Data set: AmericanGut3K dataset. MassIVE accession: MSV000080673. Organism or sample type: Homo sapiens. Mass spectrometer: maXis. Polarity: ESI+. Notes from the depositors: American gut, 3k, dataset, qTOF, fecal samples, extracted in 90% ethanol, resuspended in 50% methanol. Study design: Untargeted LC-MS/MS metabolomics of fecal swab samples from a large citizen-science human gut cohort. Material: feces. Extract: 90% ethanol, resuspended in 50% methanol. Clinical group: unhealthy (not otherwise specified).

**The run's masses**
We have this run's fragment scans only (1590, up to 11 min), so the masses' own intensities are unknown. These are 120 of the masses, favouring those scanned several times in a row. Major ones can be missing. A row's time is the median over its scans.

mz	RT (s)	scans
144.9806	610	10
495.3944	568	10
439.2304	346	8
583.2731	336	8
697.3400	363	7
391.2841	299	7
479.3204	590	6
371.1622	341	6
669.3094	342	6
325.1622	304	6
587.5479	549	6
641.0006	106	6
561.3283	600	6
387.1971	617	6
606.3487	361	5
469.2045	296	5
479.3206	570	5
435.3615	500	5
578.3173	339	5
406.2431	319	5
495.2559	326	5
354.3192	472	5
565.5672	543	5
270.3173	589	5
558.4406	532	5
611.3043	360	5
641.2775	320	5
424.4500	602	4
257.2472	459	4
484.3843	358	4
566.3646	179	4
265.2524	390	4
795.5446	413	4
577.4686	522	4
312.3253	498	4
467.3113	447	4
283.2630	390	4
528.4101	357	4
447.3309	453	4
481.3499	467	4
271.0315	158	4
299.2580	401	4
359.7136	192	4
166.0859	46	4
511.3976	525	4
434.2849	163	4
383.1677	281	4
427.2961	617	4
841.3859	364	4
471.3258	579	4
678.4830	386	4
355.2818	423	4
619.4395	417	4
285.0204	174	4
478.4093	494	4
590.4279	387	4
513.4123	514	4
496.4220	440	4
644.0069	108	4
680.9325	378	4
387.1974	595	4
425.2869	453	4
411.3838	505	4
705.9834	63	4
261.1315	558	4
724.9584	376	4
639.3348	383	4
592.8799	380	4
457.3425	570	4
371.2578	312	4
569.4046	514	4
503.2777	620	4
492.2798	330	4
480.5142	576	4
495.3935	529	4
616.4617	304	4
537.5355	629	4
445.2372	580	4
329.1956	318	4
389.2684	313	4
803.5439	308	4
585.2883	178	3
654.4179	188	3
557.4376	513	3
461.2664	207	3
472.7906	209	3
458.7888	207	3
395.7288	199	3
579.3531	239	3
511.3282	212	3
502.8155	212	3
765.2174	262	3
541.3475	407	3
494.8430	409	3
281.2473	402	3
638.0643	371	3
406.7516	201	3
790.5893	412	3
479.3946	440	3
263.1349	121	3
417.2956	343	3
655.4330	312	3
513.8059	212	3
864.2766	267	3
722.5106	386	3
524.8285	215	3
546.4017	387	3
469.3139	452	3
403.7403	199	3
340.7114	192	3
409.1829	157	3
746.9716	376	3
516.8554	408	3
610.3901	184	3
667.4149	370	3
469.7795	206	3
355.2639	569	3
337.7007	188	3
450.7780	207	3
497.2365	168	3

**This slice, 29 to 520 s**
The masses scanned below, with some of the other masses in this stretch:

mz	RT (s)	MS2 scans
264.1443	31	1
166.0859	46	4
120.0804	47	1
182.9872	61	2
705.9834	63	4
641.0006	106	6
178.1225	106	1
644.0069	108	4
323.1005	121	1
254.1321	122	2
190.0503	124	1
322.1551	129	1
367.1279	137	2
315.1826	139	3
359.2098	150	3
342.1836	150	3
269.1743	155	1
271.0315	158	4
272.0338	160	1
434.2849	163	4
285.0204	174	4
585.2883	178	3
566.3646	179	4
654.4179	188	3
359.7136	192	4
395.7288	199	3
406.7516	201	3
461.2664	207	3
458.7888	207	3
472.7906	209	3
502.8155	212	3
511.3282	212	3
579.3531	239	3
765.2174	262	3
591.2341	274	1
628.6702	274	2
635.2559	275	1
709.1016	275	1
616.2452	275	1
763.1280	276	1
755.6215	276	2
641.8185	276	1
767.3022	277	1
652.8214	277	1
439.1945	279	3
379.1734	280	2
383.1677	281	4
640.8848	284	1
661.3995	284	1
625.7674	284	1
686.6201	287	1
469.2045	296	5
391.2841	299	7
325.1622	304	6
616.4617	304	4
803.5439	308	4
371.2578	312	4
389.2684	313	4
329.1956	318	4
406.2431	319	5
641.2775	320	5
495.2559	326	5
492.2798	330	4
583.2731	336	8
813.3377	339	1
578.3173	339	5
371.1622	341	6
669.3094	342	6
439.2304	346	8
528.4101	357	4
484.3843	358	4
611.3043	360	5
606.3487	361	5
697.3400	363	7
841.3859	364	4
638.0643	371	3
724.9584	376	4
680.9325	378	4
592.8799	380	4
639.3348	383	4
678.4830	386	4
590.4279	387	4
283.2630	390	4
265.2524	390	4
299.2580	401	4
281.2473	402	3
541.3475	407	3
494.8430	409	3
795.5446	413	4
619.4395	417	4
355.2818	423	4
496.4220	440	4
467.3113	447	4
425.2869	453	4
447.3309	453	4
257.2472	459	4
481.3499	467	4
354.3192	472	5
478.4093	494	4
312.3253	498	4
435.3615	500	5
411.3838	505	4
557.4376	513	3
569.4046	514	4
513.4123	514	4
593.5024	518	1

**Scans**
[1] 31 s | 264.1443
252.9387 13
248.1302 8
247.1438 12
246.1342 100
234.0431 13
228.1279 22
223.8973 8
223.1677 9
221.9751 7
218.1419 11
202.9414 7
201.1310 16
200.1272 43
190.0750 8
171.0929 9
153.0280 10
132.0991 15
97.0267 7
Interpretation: Tentative composition C11H22NO6+. Estimated probability 0.59.
Annotated peaks:
200.1272 C10H18NO3+
246.1342 C11H20NO5+

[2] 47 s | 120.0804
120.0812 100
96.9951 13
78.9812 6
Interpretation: Tentative composition C8H10N+.

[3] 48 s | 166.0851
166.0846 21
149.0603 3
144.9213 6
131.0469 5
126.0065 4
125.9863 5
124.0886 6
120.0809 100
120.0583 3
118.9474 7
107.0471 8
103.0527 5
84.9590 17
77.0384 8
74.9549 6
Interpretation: Ranked ion formulas (unconfirmed): C9H12NO2+, score 0.68. Top candidate: [M+H]+ of C9H11NO2. If C9H12NO2+: peaks explained: 120.0809 C8H10N+, 77.0384 C6H5+. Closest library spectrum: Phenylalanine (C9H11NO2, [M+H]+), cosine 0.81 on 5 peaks; too weak to name it.

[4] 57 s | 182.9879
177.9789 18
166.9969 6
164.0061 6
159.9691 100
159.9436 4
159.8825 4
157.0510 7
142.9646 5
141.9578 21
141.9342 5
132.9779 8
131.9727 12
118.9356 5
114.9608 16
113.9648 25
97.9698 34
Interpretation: Likely inorganic or metal-containing ion. Estimated probability 0.80.

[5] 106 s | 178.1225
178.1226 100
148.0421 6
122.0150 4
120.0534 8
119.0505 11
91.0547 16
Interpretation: Ion formula C11H16NO+; adduct and structure open.

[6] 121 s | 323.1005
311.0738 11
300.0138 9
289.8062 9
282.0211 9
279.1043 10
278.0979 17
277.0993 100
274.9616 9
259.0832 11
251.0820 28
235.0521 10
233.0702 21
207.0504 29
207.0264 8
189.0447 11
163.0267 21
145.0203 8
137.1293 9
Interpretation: Likely metal adduct ion. Estimated probability 0.51.

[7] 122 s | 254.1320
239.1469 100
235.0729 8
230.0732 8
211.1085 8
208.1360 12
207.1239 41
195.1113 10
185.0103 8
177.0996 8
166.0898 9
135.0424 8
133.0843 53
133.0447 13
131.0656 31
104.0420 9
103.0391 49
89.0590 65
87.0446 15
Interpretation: Probably not a sample metabolite as such: magnesium adduct ion, MgC8H21N3O3Na+. Estimated probability 0.52.

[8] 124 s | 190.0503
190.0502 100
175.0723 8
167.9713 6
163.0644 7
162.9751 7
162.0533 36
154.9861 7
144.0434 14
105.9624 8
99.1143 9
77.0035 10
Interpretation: Ion formula C10H8NO3+; adduct and structure open. This scan alone may not settle the call.

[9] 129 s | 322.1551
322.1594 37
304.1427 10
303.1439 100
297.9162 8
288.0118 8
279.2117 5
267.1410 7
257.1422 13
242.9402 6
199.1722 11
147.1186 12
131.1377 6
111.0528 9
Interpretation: Tentative composition C19H20N3O2+. This scan alone may not settle the call.

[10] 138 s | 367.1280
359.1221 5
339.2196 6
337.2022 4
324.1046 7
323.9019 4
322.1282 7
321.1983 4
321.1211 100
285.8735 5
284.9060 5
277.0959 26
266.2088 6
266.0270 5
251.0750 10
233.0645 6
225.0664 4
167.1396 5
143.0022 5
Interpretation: Tentative composition C20H19N2O5+. Estimated probability 0.60.
Annotated peaks:
225.0664 C13H9N2O2+
277.0959 C17H13N2O2+
321.1211 C19H17N2O3+

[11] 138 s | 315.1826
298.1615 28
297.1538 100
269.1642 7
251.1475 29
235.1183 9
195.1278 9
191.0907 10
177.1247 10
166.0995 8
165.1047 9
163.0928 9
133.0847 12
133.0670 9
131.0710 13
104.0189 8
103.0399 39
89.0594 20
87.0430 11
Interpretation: Probably not a sample metabolite as such: magnesium adduct ion, MgC15H31O3S+. Estimated probability 0.50.

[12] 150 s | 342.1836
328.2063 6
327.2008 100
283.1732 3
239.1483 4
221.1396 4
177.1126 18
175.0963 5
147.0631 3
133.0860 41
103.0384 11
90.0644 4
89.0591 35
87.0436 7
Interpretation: Probably not a sample metabolite as such: magnesium adduct ion, MgC18H28N3S+. Estimated probability 0.64.

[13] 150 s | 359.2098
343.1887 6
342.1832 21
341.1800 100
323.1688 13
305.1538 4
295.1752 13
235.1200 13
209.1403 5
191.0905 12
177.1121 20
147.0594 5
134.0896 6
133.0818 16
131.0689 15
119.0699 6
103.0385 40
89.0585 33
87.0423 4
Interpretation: Probably not a sample metabolite as such: magnesium adduct ion, MgC17H35O4S+. Estimated probability 0.81.

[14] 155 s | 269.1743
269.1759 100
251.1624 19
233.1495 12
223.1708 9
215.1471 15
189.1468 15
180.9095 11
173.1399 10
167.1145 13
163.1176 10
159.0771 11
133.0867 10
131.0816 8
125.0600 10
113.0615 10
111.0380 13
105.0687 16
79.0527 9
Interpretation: Likely formula C15H24O4 ([M+H]+, ion C15H25O4+).

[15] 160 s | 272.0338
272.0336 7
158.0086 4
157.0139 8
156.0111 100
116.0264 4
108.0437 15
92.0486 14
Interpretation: [M+H]+ of C9H10N4O2S2; best candidate, uncertain: sulfamethizole, Cc1nnc(NS(=O)(=O)c2ccc(N)cc2)s1. The selected precursor is its M+1 isotope peak. Estimated probability 0.66.

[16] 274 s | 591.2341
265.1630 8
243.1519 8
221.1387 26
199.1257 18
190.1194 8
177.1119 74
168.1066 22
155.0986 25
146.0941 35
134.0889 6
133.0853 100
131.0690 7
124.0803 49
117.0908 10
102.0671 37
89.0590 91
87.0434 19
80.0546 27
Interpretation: Fragments with one fitting formula: 89.0590 C4H9O2+, 87.0434 C4H7O2+. No confident formula. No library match.

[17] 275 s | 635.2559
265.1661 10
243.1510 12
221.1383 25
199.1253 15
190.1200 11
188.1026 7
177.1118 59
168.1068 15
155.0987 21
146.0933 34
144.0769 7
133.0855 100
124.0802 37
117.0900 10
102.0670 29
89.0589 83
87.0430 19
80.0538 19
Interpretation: Fragments with one fitting formula: 89.0589 C4H9O2+, 87.0430 C4H7O2+. No confident formula. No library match.

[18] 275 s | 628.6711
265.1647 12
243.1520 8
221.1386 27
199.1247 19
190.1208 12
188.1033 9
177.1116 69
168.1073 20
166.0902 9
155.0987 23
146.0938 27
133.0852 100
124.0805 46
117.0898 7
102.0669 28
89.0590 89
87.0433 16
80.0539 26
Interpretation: Fragments with one fitting formula: 89.0590 C4H9O2+, 87.0433 C4H7O2+. No confident formula. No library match.

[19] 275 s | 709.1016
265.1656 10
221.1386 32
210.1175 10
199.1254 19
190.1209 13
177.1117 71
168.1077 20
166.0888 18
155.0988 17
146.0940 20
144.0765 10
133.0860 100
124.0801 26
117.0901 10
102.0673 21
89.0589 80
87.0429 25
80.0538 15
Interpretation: Fragments with one fitting formula: 89.0589 C4H9O2+, 87.0429 C4H7O2+. No confident formula. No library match.

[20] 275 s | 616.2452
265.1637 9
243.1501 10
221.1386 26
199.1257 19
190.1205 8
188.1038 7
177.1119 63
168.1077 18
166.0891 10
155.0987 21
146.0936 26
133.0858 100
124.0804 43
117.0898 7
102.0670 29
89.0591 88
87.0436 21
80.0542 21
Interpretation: Fragments with one fitting formula: 89.0591 C4H9O2+, 87.0436 C4H7O2+. No confident formula. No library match.

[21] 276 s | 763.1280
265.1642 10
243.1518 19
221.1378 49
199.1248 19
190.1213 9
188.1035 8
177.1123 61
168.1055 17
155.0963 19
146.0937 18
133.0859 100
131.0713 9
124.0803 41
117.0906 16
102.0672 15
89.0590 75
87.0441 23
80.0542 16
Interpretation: Fragments with one fitting formula: 89.0590 C4H9O2+, 87.0441 C4H7O2+. No confident formula. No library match.

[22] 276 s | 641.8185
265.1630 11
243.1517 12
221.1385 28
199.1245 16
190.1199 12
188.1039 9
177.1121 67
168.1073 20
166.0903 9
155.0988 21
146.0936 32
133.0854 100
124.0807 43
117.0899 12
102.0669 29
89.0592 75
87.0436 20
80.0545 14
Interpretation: Fragments with one fitting formula: 89.0592 C4H9O2+, 87.0436 C4H7O2+. No confident formula. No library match.

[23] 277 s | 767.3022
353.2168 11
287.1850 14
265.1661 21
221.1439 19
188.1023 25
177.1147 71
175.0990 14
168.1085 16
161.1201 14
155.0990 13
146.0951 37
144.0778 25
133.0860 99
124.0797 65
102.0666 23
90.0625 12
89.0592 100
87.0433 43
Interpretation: Fragments with one fitting formula: 89.0592 C4H9O2+, 87.0433 C4H7O2+. No confident formula. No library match.

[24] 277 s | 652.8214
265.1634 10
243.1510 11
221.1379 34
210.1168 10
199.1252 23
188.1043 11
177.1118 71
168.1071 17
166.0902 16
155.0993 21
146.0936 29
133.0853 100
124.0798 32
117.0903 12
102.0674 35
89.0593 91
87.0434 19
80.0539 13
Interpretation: Fragments with one fitting formula: 89.0593 C4H9O2+, 87.0434 C4H7O2+. No confident formula. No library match.

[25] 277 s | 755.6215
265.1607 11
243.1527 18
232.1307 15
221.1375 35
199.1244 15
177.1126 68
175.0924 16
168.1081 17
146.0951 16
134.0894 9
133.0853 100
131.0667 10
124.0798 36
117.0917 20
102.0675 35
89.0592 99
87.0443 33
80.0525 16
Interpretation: Fragments with one fitting formula: 117.0917 C6H13O2+, 89.0592 C4H9O2+, 87.0443 C4H7O2+. No confident formula. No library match.

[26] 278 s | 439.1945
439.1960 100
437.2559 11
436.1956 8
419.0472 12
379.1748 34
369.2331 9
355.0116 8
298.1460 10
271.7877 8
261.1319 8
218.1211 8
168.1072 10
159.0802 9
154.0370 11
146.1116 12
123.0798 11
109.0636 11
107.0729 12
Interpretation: Tentative composition C20H32NaO9+. This scan alone may not settle the call.

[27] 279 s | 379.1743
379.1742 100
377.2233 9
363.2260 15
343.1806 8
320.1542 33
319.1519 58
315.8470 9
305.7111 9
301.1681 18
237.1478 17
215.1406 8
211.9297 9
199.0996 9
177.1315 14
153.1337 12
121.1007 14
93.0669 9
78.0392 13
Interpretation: Ion formula C20H27O7+; adduct and structure open. This scan alone may not settle the call.

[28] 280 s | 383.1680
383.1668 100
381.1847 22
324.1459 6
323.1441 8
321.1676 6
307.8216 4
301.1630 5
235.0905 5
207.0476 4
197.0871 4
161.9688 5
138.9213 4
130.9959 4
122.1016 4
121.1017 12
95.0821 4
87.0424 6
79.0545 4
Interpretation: Tentative composition C17H28NaO8+. This scan alone may not settle the call.

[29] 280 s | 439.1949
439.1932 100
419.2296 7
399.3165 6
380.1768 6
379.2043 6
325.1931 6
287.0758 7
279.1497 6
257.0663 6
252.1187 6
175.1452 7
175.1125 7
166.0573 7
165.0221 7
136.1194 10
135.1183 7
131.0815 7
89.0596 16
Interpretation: Tentative composition C20H32NaO9+. This scan alone may not settle the call.

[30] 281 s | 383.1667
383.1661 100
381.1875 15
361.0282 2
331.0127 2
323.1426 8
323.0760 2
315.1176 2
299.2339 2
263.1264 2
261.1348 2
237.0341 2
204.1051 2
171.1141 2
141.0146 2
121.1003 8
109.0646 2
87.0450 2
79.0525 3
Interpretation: Tentative composition C17H28NaO8+. This scan alone may not settle the call.

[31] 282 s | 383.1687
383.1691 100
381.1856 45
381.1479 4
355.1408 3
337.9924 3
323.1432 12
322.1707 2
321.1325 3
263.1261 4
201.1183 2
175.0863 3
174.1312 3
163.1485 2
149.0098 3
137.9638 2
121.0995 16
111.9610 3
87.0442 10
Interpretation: Tentative composition C17H28NaO8+. This scan alone may not settle the call.

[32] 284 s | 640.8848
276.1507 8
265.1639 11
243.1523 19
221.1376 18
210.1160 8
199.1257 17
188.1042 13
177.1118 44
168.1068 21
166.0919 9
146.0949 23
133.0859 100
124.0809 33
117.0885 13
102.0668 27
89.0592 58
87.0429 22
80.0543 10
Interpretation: Fragments with one fitting formula: 89.0592 C4H9O2+, 87.0429 C4H7O2+. No confident formula. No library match.

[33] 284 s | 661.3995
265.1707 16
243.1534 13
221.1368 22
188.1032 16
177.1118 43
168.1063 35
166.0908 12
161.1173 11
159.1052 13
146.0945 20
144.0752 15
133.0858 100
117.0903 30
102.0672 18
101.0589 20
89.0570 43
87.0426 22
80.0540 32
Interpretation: Tentative composition C30H61O15+. Estimated probability 0.75. Likely class: Organooxygen compounds.
Annotated peaks:
101.0589 C5H9O2+
117.0903 C6H13O2+
161.1173 C8H17O3+

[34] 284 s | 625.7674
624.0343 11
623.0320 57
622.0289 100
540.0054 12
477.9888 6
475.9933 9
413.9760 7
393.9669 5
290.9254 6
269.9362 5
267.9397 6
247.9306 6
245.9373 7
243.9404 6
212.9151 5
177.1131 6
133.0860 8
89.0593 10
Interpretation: Fragments with one fitting formula: 89.0593 C4H9O2+. No confident formula. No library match.

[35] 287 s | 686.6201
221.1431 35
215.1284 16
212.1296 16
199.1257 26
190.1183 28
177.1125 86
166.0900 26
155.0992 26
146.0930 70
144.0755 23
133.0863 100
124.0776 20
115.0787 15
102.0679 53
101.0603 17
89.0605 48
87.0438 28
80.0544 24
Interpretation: Fragments with one fitting formula: 144.0755 C5H10N3O2+, 101.0603 C5H9O2+, 89.0605 C4H9O2+, 87.0438 C4H7O2+. No confident formula. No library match.

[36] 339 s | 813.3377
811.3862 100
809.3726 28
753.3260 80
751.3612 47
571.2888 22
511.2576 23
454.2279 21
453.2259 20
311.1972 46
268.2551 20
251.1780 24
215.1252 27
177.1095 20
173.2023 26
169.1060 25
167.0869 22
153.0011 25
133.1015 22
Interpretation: No confident formula. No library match.

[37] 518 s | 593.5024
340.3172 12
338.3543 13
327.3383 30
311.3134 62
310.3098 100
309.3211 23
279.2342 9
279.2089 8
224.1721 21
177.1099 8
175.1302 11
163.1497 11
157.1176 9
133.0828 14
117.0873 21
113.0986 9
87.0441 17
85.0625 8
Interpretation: Fragments with one fitting formula: 87.0441 C4H7O2+. No confident formula. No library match.

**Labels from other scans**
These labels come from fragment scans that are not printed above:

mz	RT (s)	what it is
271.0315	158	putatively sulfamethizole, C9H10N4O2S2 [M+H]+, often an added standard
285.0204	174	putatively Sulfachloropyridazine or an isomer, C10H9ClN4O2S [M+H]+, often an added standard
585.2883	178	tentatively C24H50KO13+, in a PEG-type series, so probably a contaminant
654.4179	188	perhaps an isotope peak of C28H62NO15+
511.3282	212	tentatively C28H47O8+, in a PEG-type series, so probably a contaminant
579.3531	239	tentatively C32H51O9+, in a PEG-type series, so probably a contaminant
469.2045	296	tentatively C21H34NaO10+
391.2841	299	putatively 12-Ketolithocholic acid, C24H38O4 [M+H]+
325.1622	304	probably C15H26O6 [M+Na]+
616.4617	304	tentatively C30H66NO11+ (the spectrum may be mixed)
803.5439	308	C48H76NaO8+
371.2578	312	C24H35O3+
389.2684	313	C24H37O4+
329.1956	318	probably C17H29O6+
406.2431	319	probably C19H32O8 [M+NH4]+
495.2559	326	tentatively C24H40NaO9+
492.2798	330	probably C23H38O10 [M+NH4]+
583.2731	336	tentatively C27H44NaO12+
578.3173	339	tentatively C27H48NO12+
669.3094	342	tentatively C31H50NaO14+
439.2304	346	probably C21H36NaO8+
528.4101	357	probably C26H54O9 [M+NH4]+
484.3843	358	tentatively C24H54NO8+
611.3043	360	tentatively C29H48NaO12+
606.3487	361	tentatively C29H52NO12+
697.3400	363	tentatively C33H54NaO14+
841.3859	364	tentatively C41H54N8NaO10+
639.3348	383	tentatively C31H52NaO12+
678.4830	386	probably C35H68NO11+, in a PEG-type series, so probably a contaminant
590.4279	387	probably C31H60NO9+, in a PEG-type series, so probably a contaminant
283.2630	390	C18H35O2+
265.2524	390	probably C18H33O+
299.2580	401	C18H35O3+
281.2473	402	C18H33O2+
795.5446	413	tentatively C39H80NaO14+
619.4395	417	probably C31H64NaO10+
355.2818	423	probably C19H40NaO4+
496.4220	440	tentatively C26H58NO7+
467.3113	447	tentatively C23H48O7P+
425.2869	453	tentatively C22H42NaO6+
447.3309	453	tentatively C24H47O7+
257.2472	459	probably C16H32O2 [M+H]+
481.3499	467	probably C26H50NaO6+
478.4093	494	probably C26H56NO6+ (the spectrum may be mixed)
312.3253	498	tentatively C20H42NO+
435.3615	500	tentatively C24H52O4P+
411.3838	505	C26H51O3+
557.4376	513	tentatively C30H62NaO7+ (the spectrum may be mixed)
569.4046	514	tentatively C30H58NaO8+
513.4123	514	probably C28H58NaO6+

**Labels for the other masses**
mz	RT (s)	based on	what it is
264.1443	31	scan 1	tentatively C11H22NO6+
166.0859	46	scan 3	unassigned
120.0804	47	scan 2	tentatively C8H10N+
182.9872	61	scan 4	probably an inorganic or metal-containing ion
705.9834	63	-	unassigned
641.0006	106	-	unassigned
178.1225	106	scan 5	probably C11H16NO+
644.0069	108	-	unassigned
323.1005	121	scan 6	probably a metal adduct ion
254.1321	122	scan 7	probably a magnesium adduct ion
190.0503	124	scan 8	probably C10H8NO3+
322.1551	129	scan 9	tentatively C19H20N3O2+
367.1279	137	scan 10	tentatively C20H19N2O5+
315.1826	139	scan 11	probably a magnesium adduct ion
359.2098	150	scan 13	probably a magnesium adduct ion
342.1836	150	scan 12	probably a magnesium adduct ion
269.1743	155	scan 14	probably C15H24O4 [M+H]+
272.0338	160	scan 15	perhaps an isotope peak of C9H11N4O2S2+
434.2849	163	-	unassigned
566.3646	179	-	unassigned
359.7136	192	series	probably a PEG-type polymer or detergent, one of a series with steps of C2H4O
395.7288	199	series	probably a PEG-type polymer or detergent, one of a series with steps of C2H4O
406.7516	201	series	probably a PEG-type polymer or detergent, one of a series with steps of C2H4O
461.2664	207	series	probably a PEG-type polymer or detergent, one of a series with steps of C2H4O
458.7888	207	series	probably a PEG-type polymer or detergent, one of a series with steps of C2H4O
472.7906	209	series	probably a PEG-type polymer or detergent, one of a series with steps of C2H4O
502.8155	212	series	probably a PEG-type polymer or detergent, one of a series with steps of C2H4O
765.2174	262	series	probably a PEG-type polymer or detergent, one of a series with steps of C2H4O
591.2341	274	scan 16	unassigned
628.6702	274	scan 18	unassigned
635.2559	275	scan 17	unassigned
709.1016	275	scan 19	unassigned
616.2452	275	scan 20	unassigned
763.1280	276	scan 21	unassigned
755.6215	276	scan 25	unassigned
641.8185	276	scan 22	unassigned
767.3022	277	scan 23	unassigned
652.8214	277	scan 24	unassigned
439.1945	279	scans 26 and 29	tentatively C20H32NaO9+
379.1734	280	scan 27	probably C20H27O7+
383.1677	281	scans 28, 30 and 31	tentatively C17H28NaO8+
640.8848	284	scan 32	unassigned
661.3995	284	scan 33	tentatively C30H61O15+
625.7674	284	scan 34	unassigned
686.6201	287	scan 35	unassigned
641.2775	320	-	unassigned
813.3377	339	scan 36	unassigned
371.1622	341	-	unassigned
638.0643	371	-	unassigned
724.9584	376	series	probably a PEG-type polymer or detergent, one of a series with steps of C2H4O
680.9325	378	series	probably a PEG-type polymer or detergent, one of a series with steps of C2H4O
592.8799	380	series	probably a PEG-type polymer or detergent, one of a series with steps of C2H4O
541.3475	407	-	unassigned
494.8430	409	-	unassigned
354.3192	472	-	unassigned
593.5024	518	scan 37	unassigned